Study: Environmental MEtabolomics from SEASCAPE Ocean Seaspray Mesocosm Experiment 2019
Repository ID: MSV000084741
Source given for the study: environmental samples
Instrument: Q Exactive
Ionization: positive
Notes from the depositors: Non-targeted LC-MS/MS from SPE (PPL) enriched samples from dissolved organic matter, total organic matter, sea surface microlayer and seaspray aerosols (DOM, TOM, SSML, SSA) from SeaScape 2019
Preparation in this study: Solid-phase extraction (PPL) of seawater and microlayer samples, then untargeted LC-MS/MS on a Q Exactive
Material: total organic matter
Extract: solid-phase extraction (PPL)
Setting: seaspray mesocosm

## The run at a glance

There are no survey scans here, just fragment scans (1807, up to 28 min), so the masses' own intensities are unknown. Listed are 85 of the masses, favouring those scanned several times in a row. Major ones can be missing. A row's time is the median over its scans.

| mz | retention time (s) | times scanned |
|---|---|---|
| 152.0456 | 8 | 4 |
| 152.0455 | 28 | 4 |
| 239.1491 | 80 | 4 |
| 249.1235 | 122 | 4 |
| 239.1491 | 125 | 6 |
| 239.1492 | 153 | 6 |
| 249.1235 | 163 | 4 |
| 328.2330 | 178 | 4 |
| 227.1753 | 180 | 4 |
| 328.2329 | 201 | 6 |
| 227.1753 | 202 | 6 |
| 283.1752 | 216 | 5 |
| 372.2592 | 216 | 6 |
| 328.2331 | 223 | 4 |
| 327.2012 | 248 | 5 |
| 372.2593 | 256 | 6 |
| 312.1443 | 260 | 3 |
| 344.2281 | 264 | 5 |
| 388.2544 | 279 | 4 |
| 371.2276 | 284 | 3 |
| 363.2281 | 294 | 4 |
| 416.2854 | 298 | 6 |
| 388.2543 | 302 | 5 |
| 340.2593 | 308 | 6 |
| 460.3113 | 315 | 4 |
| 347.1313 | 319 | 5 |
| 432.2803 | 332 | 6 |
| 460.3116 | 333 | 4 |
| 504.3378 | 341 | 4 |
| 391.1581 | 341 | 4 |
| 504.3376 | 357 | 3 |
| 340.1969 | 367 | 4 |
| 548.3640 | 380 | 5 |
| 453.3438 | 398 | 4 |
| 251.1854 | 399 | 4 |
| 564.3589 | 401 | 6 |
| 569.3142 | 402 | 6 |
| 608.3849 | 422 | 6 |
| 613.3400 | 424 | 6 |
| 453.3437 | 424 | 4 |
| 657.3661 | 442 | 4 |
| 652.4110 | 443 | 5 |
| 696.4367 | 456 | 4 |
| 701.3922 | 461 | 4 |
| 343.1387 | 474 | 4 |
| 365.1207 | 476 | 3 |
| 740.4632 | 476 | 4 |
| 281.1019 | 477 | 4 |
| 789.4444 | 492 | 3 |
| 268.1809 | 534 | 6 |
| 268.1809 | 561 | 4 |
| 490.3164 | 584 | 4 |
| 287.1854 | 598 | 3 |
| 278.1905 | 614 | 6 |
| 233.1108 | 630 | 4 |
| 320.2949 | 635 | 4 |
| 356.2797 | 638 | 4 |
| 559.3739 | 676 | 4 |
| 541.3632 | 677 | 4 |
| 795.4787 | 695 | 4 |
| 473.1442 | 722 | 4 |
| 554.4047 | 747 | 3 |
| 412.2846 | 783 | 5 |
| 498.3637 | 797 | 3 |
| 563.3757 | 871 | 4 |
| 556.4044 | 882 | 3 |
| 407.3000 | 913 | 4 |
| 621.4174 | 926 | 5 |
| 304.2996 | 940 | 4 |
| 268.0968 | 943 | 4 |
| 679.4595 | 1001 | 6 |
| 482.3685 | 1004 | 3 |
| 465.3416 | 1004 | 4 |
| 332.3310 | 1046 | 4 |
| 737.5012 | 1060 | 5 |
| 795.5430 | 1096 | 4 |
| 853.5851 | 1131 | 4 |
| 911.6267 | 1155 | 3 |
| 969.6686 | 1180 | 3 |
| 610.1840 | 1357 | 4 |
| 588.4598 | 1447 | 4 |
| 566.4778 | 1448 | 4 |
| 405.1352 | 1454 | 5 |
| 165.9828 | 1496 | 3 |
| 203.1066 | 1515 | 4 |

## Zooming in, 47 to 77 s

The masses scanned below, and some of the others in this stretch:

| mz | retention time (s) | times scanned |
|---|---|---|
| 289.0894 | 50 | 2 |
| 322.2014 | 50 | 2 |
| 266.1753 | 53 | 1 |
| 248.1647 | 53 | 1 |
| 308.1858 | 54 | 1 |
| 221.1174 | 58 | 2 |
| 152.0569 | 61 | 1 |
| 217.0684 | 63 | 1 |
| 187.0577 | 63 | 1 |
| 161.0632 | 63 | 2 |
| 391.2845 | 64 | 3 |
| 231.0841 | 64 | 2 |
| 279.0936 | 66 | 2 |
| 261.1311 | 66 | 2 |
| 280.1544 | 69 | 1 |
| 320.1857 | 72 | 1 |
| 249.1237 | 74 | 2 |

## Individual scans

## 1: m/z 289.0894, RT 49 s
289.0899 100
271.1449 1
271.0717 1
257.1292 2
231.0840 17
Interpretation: Ion formula probably C10H18NaO8+. Estimated probability 0.87.
Peak assignments:
m/z 289.0899 precursor
m/z 231.0840 C8H16NaO6+ loss of C2H2O2

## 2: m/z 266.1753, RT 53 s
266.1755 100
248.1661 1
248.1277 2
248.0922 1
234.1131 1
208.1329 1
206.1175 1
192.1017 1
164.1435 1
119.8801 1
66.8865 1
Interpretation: Ion formula probably C15H24NO3+. Another ion of the same compound would help confirm this.

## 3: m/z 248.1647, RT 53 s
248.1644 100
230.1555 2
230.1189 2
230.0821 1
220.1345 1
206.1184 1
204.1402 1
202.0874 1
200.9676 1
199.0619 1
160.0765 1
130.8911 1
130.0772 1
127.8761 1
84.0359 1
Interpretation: Composition C15H22NO2+; not identified further. This scan alone may not settle the call.

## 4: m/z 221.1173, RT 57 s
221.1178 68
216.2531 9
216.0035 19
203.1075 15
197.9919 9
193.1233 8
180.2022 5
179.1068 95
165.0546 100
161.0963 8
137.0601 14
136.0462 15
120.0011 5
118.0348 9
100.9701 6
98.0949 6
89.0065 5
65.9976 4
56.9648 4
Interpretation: Ion C13H17O3+, likely [M+H]+ of C13H16O3; structure open. This scan alone may not settle the call. Estimated probability 0.80.
Peak assignments:
m/z 221.1178 precursor
m/z 179.1068 C11H15O2+ loss of C2H2O
m/z 165.0546 C9H9O3+ loss of C4H8
m/z 161.0963 C11H13O+ loss of C2H4O2
m/z 137.0601 C8H9O2+ loss of C5H8O

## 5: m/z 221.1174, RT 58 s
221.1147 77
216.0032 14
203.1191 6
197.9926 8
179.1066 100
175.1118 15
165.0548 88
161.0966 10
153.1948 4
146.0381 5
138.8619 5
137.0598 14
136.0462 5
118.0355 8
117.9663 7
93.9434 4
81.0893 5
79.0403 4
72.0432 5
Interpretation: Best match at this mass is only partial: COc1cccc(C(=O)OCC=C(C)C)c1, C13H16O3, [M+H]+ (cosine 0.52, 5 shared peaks). Ranked ion formulas (unconfirmed): C13H17O3+, score 0.85. Assuming C13H17O3+: fragment formulas: 179.1066 C11H15O2+, 175.1118 C12H15O+, 165.0548 C9H9O3+, 161.0966 C11H13O+, 137.0598 C8H9O2+. Mass differences fit C2H2O to 179.1066, CH2O2 to 175.1118, C4H8 to 165.0548, C2H4O2 to 161.0966.

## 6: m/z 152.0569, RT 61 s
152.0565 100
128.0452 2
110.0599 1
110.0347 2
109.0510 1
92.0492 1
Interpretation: Composition C5H6N5O+; not identified further.

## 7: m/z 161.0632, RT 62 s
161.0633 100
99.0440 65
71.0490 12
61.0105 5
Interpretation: Ion formula probably C7H13O2S+. Estimated probability 0.84.
Peak assignments:
m/z 161.0633 precursor
m/z 99.0440 C5H7O2+ loss of C2H6S
m/z 71.0490 C4H7O+ loss of C3H6OS
m/z 61.0105 C2H5S+
Chance of each structure for C7H13O2S [M]+:
[(E)-4-methoxy-4-oxobut-2-enyl]-dimethylsulfanium, COC(=O)C=CC[S+](C)C, p=0.10
C=C(C[S+](C)C)C(=O)OC (in silico), p=0.05
CC(=O)C(=O)CC[S+](C)C (in silico), p=0.04
not listed, p=0.81

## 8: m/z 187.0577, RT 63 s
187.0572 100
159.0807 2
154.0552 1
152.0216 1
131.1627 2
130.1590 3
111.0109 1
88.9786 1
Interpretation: Likely inorganic or metal-containing ion. This scan alone may not settle the call. Estimated probability 0.78.

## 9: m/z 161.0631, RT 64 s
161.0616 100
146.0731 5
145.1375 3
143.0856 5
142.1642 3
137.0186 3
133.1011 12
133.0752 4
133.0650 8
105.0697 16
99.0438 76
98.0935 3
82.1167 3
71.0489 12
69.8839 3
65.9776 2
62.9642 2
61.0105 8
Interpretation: Ion formula probably C7H13O2S+. The call may need more than this one scan. Estimated probability 0.70.
Peak assignments:
m/z 161.0616 precursor
m/z 99.0438 C5H7O2+ loss of C2H6S
m/z 71.0489 C4H7O+ loss of C3H6OS
m/z 61.0105 C2H5S+

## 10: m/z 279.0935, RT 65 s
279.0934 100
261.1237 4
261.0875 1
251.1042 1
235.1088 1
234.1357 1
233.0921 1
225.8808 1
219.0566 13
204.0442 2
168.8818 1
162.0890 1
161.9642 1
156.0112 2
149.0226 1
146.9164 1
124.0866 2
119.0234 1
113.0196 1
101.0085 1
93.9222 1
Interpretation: Ion formula probably C18H16OP+. This scan alone may not settle the call.

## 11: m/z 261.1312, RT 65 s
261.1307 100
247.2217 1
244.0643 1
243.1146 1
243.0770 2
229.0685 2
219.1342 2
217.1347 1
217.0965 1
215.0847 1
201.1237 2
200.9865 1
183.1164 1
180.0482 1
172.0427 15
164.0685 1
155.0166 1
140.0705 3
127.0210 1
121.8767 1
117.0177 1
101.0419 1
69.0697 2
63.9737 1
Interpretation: Ion formula probably C10H22NaO6+. Another ion of the same compound would help confirm this.

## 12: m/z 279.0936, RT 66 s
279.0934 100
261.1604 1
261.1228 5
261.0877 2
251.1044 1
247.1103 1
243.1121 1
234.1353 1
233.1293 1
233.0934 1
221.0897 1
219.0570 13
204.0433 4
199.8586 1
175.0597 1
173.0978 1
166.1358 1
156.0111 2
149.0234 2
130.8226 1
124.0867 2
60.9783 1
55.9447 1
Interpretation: Ion formula probably C18H16OP+. This scan alone may not settle the call.

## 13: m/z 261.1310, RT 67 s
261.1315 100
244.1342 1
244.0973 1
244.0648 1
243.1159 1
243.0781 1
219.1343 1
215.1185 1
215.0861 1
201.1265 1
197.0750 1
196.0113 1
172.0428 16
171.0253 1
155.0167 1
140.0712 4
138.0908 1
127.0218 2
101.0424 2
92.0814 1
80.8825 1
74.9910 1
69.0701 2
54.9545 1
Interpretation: Composition C10H22NaO6+; not identified further. Another ion of the same compound would help confirm this.

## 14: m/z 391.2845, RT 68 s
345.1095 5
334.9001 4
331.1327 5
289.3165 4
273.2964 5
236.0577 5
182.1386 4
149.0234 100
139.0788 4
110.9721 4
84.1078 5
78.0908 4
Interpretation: Ion C24H39O4+, likely [M+H]+ of C24H38O4; structure open. Estimated probability 0.76.
Peak assignments:
m/z 149.0234 C8H5O3+
Chance of each structure for C24H38O4 [M+H]+:
Diisooctyl phthalate, CC(C)CCCCCOC(=O)c1ccccc1C(=O)OCCCCCC(C)C, p=0.06
Dioctyl Phthalate, CCCCCCCCOC(=O)c1ccccc1C(=O)OCCCCCCCC, p=0.05
not listed, p=0.89

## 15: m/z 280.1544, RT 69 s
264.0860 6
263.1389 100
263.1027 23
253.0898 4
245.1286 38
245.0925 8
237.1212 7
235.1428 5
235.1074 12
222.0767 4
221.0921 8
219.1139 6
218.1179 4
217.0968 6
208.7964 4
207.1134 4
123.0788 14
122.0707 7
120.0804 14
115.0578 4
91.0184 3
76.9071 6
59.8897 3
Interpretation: Likely metal adduct ion. Estimated probability 0.63.

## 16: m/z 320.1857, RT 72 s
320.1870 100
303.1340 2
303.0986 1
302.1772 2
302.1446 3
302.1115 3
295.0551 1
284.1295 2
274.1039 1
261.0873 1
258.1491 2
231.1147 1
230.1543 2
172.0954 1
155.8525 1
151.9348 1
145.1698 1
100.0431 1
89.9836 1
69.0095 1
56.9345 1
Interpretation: Ion formula probably C18H26NO4+. The call may need more than this one scan.

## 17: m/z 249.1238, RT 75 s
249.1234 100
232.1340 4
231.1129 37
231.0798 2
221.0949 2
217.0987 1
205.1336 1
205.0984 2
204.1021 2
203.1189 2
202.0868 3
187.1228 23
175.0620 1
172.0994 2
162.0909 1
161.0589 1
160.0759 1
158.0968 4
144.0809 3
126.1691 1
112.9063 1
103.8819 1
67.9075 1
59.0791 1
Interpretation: Composition C13H17N2O3+; not identified further. Estimated probability 1.00.
Peak assignments:
m/z 249.1234 precursor
m/z 231.1129 C13H15N2O2+ loss of H2O
m/z 204.1021 C12H14NO2+ loss of CH3NO
m/z 202.0868 C12H12NO2+ loss of CH5NO
m/z 187.1228 C12H15N2+ loss of CH2O3
m/z 161.0589 C10H9O2+ loss of C3H8N2O
m/z 158.0968 C11H12N+ loss of C2H5NO3
m/z 144.0809 C10H10N+

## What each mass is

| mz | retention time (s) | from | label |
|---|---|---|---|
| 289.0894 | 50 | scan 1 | tentatively C10H18NaO8+ |
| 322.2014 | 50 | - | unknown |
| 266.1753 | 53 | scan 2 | tentatively C15H24NO3+ |
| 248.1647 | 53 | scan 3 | probably C15H22NO2+ |
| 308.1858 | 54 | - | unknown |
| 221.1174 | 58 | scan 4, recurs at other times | probably C13H16O3 [M+H]+ (perhaps background, or a peak's tail) |
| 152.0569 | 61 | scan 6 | probably C5H6N5O+ |
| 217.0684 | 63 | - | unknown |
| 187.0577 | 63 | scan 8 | probably an inorganic or metal-containing ion |
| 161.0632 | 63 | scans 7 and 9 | tentatively C7H13O2S+ |
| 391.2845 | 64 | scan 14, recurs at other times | probably C24H38O4 [M+H]+ (perhaps background, or a peak's tail) |
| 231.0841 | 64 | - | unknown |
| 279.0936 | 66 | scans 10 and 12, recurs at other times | tentatively C18H16OP+ (perhaps background, or a peak's tail) |
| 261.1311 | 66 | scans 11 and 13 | tentatively C10H22NaO6+ |
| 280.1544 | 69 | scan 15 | probably a metal adduct ion |
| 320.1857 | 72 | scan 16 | tentatively C18H26NO4+ |
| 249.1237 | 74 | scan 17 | C13H17N2O3+ |